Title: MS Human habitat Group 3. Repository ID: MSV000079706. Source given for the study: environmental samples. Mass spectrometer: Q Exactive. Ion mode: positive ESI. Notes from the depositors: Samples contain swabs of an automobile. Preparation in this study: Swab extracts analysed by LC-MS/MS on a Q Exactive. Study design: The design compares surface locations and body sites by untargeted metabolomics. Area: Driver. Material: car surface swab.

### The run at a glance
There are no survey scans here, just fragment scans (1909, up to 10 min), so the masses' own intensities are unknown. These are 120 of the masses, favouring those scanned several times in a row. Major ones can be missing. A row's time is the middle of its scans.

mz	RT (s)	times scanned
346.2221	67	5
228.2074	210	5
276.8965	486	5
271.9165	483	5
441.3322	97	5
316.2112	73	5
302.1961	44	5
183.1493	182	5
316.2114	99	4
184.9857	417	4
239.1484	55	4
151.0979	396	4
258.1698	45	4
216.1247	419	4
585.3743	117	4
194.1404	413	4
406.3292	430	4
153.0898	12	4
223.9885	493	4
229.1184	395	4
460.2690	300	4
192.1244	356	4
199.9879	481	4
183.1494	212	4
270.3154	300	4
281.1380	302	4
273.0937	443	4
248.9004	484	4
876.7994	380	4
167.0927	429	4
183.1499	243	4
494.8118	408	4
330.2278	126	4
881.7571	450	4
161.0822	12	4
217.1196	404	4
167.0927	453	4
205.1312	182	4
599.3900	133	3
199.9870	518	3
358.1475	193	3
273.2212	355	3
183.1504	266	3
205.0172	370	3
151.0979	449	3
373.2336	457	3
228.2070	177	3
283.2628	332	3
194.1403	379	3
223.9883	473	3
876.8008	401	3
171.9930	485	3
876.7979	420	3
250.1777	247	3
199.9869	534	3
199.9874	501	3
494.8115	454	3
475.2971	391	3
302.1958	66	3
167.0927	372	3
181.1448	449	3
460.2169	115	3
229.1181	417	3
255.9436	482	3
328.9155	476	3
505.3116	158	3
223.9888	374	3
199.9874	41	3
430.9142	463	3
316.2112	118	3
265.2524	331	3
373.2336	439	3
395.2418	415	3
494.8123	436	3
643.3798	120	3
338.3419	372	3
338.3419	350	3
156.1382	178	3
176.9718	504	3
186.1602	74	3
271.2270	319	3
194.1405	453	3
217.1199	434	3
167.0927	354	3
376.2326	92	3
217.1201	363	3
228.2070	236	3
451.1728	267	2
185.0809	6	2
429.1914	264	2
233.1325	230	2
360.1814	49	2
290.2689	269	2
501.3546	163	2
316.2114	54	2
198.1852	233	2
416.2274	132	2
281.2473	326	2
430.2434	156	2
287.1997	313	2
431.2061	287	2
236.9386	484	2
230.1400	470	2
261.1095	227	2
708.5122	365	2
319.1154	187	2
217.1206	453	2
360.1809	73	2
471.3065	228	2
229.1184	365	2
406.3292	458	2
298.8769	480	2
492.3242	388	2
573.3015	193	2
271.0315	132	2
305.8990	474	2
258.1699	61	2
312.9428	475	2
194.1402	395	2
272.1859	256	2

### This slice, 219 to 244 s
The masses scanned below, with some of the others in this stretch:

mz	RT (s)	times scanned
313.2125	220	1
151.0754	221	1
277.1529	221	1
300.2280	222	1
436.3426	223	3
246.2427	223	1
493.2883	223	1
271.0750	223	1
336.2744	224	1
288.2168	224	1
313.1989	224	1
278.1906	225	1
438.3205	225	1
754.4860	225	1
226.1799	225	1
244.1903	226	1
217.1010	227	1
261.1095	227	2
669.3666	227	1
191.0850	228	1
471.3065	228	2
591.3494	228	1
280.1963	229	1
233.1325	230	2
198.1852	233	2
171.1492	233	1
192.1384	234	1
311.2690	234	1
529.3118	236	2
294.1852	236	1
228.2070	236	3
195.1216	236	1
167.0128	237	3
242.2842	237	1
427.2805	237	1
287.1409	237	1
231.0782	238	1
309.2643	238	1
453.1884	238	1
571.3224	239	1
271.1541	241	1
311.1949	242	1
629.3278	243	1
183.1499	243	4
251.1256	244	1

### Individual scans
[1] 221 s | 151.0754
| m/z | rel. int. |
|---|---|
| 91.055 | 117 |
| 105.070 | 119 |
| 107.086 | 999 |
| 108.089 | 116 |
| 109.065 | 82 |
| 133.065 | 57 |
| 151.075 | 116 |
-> Ion C9H11O2+, likely [M+H]+ of C9H10O2; structure open. Estimated probability 0.99. Class: Benzene and substituted derivatives.
Structure candidates for C9H10O2 [M+H]+, most likely first: 23% 3,4-Dimethylbenzoic acid, Cc1ccc(C(=O)O)cc1C | 9% Hydrocinnamic acid, O=C(O)CCc1ccccc1 | 8% 3,5-dimethylbenzoic acid, Cc1cc(C)cc(C(=O)O)c1 | 7% 2,3-dimethylbenzoic acid, Cc1cccc(C(=O)O)c1C | 5% 2,4-dimethylbenzoic acid, Cc1ccc(C(=O)O)c(C)c1 | 48% something else
Peak formulas, by exact mass: 151.075 C9H11O2+ precursor | 133.065 C9H9O+ (loss of H2O) | 109.065 C7H9O+ (loss of C2H2O) | 107.086 C8H11+ (loss of CO2) | 105.070 C8H9+ (loss of CH2O2) | 91.055 C7H7+ (loss of C2H4O2)

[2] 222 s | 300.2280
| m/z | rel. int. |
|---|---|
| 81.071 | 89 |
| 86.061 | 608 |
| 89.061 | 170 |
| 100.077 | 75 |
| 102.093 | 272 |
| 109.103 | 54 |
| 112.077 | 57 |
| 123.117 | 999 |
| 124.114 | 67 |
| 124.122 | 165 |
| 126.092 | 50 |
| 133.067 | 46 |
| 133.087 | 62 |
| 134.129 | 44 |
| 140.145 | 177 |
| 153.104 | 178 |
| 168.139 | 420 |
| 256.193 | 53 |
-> Small ions: 168.139 C10H18NO+, 126.092 C7H12NO+, 123.117 C9H15+, 112.077 C6H10NO+, 100.077 C5H10NO+.

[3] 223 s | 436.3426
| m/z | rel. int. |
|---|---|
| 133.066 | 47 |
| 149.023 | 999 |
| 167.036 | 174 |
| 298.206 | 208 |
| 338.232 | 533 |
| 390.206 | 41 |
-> Composition C26H46NO4+; not identified further. Estimated probability 0.94. Class: Benzene and substituted derivatives.
Peak formulas, by exact mass: 338.232 C19H32NO4+ (loss of C7H14) | 149.023 C8H5O3+

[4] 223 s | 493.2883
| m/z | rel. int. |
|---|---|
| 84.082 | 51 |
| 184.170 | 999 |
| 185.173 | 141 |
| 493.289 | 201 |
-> Best ion formula, uncertain: C24H42N2NaO7+. This ion alone may not settle the call. Estimated probability 0.76.
Peak formulas, by exact mass: 493.289 C24H42N2NaO7+ precursor | 184.170 C11H22NO+ | 84.082 C5H10N+

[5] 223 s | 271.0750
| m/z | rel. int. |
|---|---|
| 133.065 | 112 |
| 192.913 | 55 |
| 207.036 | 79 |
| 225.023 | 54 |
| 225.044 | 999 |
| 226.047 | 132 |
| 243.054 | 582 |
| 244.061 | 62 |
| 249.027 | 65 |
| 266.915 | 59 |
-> Likely siloxane background ion. Estimated probability 0.95.

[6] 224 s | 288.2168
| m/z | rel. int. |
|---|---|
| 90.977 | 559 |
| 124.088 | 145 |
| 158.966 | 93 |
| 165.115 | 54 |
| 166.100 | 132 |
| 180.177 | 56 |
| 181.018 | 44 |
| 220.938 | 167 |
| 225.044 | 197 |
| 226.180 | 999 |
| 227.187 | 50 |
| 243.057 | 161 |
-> Best ion formula, uncertain: C15H30NO4+. Much of the strong signal is not assigned to this ion.

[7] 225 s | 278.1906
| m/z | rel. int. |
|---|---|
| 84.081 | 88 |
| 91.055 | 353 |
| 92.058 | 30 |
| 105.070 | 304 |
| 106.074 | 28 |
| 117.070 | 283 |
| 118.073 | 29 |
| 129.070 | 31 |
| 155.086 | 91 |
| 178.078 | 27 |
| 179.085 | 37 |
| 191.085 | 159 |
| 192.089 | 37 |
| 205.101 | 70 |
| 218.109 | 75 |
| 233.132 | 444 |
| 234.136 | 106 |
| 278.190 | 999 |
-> Composition C20H24N+; not identified further. Estimated probability 1.00. Class: Dibenzocycloheptenes.
Peak formulas, by exact mass: 278.190 C20H24N+ precursor | 233.132 C18H17+ (loss of C2H7N) | 218.109 C17H14+• | 205.101 C16H13+ (loss of C4H11N) | 191.085 C15H11+ (loss of C5H13N) | 179.085 C14H11+ (loss of C6H13N) | 155.086 C12H11+ | 129.070 C10H9+ | 117.070 C9H9+ | 105.070 C8H9+ | 91.055 C7H7+ | 84.081 C5H10N+

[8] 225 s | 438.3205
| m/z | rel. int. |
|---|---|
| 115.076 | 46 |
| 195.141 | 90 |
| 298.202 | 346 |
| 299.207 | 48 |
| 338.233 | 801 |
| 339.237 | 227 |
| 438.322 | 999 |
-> Formula candidates: C25H44NO5+ 0.27.

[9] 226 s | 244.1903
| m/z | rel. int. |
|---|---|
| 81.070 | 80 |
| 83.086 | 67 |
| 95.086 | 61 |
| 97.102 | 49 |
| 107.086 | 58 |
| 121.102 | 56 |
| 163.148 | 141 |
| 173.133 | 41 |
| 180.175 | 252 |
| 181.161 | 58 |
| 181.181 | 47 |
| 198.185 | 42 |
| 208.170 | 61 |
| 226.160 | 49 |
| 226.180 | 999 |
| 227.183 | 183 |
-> Ion C13H26NO3+, likely [M+H]+ of C13H25NO3; structure open. Estimated probability 0.97. Class: Fatty Acyls.
Structure candidates for C13H25NO3 [M+H]+, most likely first: 21% 13-amino-13-oxotridecanoic acid, NC(=O)CCCCCCCCCCCC(=O)O (in silico) | 79% something else
Peak formulas, by exact mass: 226.180 C13H24NO2+ (loss of H2O) | 208.170 C13H22NO+ (loss of 2 H2O) | 198.185 C12H24NO+ (loss of CH2O2) | 180.175 C12H22N+ (loss of CH2O2 + H2O) | 173.133 C13H17+ | 163.148 C12H19+ | 121.102 C9H13+ | 107.086 C8H11+ | 97.102 C7H13+ | 95.086 C7H11+ | 83.086 C6H11+ | 81.070 C6H9+

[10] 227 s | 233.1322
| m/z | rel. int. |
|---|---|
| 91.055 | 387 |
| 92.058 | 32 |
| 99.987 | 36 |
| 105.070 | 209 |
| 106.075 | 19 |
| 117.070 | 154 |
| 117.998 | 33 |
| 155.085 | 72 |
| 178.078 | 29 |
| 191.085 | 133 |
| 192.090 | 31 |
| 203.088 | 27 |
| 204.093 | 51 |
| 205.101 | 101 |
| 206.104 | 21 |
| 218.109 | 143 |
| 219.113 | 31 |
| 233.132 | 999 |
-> Composition C18H17+; not identified further. Estimated probability 1.00.
Peak formulas, by exact mass: 233.132 C18H17+ precursor | 218.109 C17H14+• | 205.101 C16H13+ (loss of C2H4) | 204.093 C16H12+• | 191.085 C15H11+ (loss of C3H6) | 155.085 C12H11+ (loss of C6H6) | 117.070 C9H9+ | 105.070 C8H9+ | 91.055 C7H7+

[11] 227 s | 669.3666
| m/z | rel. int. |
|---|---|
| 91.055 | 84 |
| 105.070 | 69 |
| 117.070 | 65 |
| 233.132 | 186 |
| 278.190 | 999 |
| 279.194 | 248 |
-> Composition C42H50N2NaO4+; not identified further. Estimated probability 0.91.
Structure candidates for C21H25NO2 [2M+Na]+, most likely first: 15% CN(C)CCCC1(OC=O)c2ccccc2CCc2ccccc21 (in silico) | 85% something else
Peak formulas, by exact mass: 278.190 C20H24N+ | 233.132 C18H17+ | 117.070 C9H9+ | 105.070 C8H9+ | 91.055 C7H7+

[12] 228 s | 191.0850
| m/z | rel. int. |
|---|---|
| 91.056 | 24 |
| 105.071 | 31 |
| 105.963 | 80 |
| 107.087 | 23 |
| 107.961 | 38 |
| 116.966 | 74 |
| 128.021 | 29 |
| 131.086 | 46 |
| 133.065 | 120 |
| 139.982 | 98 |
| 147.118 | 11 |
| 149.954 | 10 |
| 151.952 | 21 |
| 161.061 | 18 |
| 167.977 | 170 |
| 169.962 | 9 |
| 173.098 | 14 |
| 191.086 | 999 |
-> Best ion formula, uncertain: C15H11+. Possibly formed in the source.

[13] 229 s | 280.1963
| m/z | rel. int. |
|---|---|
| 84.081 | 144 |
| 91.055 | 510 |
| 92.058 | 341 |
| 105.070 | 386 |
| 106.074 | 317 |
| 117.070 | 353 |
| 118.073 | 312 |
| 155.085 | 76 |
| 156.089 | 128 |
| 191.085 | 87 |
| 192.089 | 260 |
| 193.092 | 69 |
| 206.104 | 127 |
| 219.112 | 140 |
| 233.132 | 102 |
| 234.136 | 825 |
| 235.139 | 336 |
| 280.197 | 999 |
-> Not annotated.

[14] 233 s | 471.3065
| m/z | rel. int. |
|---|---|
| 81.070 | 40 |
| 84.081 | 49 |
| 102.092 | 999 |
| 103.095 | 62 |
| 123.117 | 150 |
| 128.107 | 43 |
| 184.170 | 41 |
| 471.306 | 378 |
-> Best ion formula, uncertain: C24H43N2O7+. Estimated probability 0.80.
Peak formulas, by exact mass: 471.306 C24H43N2O7+ precursor | 184.170 C11H22NO+ | 128.107 C7H14NO+ | 123.117 C9H15+ | 102.092 C5H12NO+ | 84.081 C5H10N+ | 81.070 C6H9+

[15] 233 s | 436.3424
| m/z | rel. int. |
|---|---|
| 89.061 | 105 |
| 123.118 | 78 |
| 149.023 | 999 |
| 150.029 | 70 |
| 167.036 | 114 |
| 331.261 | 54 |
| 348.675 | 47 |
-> Composition C26H46NO4+; not identified further. Estimated probability 0.92. Class: Benzene and substituted derivatives. This scan alone may not settle the call.
Structure candidates for C26H42O4 [M+NH4]+, most likely first: 9% Diisononyl phthalate, CC(C)CCCCCCOC(=O)c1ccccc1C(=O)OCCCCCCC(C)C | 3% Dinonyl phthalate, CCCCCCCCCOC(=O)c1ccccc1C(=O)OCCCCCCCCC | 3% Di(2,6-dimethyl-4-heptyl) phthalate, CC(C)CC(CC(C)C)OC(=O)c1ccccc1C(=O)OC(CC(C)C)CC(C)C | 85% something else
Peak formulas, by exact mass: 149.023 C8H5O3+

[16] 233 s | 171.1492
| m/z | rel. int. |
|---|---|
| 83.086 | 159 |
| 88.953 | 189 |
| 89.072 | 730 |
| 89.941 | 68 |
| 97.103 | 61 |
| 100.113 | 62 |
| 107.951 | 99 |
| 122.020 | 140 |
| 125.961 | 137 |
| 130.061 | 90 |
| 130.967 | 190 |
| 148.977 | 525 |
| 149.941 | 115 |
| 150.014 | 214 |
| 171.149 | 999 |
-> Composition C9H19N2O+; not identified further. This scan alone may not settle the call.

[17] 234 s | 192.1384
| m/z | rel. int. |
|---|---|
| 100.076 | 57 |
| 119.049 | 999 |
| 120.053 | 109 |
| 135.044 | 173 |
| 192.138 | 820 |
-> Composition C12H18NO+; not identified further. Estimated probability 1.00. Class: Benzene and substituted derivatives.
Peak formulas, by exact mass: 192.138 C12H18NO+ precursor | 119.049 C8H7O+ (loss of C4H11N) | 100.076 C5H10NO+ (loss of C7H8)

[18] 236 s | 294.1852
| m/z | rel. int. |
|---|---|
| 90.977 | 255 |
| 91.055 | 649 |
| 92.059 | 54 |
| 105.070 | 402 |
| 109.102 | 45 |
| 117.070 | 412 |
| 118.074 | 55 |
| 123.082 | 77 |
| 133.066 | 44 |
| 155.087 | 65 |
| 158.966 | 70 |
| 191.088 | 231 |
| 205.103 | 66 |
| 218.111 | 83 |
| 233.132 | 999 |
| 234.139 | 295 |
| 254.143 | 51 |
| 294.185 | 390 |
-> Composition C20H24NO+; not identified further. Estimated probability 1.00. Class: Dibenzocycloheptenes.
Peak formulas, by exact mass: 294.185 C20H24NO+ precursor | 233.132 C18H17+ (loss of C2H7NO) | 205.103 C16H13+ (loss of C4H11NO) | 155.087 C12H11+ | 133.066 C9H9O+ | 123.082 C8H11O+ | 117.070 C9H9+ | 109.102 C8H13+ | 105.070 C8H9+ | 91.055 C7H7+

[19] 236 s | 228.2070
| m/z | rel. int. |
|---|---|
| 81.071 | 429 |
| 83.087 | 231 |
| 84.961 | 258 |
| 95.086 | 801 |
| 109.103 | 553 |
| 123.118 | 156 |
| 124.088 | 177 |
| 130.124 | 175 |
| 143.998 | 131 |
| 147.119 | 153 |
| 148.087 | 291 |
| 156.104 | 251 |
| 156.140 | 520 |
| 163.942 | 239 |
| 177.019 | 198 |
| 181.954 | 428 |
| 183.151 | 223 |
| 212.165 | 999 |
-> Best ion formula, uncertain: C12H26N3O+. The call may need more than this one scan.

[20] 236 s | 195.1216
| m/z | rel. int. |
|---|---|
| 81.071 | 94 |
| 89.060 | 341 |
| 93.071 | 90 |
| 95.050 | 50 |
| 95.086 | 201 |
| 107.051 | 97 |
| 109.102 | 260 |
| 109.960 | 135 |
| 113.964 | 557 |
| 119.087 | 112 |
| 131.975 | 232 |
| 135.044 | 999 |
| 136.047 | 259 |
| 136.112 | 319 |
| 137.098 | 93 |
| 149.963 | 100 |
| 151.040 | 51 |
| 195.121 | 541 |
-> Best ion formula, uncertain: C11H16NO2+. What was isolated is the M+1 isotope of that ion. Estimated probability 0.70.

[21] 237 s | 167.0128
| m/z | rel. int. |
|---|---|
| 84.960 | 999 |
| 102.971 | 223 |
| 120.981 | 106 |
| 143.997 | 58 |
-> Likely inorganic or metal-containing ion. Estimated probability 0.80.

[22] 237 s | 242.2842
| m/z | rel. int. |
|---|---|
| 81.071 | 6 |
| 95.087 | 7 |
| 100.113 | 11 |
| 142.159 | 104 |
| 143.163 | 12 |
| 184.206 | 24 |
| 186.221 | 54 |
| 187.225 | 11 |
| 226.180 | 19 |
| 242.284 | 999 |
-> C16H36N, seen as [M]+; assigned to Tetrabutylammonium, CCCC[N+](CCCC)(CCCC)CCCC. Estimated probability 0.95. Class: Organonitrogen compounds.
Structure candidates for C16H36N [M]+, most likely first: 95% Tetrabutylammonium, CCCC[N+](CCCC)(CCCC)CCCC | 5% something else
Peak formulas, by exact mass: 242.284 C16H36N+ precursor | 186.221 C12H28N+ (loss of C4H8) | 184.206 C12H26N+ (loss of C4H10) | 142.159 C9H20N+ | 100.113 C6H14N+

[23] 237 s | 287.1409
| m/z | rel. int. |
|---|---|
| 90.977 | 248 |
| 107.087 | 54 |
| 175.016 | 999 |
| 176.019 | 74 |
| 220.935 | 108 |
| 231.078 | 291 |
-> Best ion formula, uncertain: C14H24O4P+. Estimated probability 0.64.
Structure candidates for C14H23O4P [M+H]+, most likely first: 38% dibutyl phenyl phosphate, CCCCOP(=O)(OCCCC)Oc1ccccc1 | 62% something else
Peak formulas, by exact mass: 231.078 C10H16O4P+ (loss of C4H8) | 175.016 C6H8O4P+

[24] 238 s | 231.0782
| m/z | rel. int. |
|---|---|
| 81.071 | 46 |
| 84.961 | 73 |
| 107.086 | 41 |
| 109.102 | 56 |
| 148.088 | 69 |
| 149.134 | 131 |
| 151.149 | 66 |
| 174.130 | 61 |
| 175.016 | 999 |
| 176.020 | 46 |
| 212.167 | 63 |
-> Losses from the precursor: C4H8 to 175.016. Formula candidates: C10H16O4P+ 0.37; C11H16ClO3+ 0.08.

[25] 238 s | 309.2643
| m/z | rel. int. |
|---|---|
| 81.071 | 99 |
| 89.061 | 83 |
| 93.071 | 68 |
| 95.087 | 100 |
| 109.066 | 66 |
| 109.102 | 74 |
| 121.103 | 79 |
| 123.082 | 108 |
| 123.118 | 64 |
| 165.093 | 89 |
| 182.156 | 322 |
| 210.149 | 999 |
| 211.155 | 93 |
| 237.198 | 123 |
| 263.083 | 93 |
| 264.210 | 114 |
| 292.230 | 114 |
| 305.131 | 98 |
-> Small ions: 109.102 C8H13+.

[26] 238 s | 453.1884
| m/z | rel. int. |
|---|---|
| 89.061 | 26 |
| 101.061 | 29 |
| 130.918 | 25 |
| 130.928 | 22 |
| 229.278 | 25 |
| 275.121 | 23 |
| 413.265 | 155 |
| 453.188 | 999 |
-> Best ion formula, uncertain: C21H34KO8+. This ion alone may not settle the call.

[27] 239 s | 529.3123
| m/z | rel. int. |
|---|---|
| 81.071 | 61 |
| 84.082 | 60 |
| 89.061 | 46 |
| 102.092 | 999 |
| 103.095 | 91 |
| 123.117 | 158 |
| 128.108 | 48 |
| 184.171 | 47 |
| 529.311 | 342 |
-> Small ions: 123.117 C9H15+, 102.092 C5H12NO+. Formula candidates: C26H45N2O9+ 0.11.

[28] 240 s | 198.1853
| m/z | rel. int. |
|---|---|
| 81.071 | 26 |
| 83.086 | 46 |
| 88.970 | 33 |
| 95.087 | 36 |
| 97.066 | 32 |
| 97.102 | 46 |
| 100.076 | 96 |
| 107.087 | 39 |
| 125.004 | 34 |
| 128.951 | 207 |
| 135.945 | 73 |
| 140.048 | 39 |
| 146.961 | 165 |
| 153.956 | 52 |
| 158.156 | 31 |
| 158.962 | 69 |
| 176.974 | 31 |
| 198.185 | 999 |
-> Composition C12H24NO+; not identified further. This scan alone may not settle the call.

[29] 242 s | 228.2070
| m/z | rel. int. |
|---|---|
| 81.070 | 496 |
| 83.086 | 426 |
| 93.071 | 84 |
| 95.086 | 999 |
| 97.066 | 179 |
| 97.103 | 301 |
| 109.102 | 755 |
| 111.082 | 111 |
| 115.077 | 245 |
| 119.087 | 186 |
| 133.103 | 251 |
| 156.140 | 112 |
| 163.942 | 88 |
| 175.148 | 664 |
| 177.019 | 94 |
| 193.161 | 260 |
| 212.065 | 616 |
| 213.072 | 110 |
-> Small ions: 109.102 C8H13+, 95.086 C7H11+, 83.086 C6H11+, 81.070 C6H9+.

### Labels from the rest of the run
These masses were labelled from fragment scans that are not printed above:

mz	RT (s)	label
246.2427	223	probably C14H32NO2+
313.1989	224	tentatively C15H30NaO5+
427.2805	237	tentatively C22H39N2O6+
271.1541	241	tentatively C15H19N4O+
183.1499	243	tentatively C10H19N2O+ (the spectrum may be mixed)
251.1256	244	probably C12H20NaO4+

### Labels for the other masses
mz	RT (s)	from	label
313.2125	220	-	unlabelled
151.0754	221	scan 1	probably C9H10O2 [M+H]+
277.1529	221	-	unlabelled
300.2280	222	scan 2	unlabelled
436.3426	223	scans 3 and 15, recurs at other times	C26H46NO4+ (perhaps background, or a peak's tail)
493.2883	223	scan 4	tentatively C24H42N2NaO7+
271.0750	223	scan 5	probably a siloxane background ion
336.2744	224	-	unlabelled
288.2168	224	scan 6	tentatively C15H30NO4+ (the spectrum may be mixed)
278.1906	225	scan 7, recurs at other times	C20H24N+ (perhaps background, or a peak's tail)
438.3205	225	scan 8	unlabelled
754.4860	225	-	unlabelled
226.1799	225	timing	probably [M+H-H2O]+ of the molecule that gives 244.1903 (C13H25NO3)
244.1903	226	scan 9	probably C13H25NO3 [M+H]+
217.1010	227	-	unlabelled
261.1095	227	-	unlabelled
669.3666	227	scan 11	C42H50N2NaO4+
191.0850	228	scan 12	tentatively C15H11+
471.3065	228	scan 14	tentatively C24H43N2O7+
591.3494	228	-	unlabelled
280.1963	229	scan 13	unlabelled
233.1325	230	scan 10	C18H17+
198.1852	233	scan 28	probably C12H24NO+
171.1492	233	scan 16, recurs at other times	probably C9H19N2O+ (perhaps background, or a peak's tail)
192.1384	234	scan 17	C12H18NO+
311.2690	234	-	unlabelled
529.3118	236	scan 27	unlabelled
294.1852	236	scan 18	C20H24NO+
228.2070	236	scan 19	tentatively C12H26N3O+
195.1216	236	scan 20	perhaps an isotope peak of C11H16NO2+
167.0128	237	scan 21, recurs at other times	probably an inorganic or metal-containing ion (perhaps background, or a peak's tail)
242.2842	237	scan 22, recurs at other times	Tetrabutylammonium, C16H36N [M]+, usually a lab contaminant (perhaps background, or a peak's tail)
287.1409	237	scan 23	tentatively C14H24O4P+
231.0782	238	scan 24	unlabelled
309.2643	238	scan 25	unlabelled
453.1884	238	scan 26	tentatively C21H34KO8+
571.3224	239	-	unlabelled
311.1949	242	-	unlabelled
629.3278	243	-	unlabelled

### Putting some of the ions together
- At 226 s, 2 masses probably come from one molecule, C13H25NO3: 244.1903 [M+H]+ and 226.1799 [M+H-H2O]+.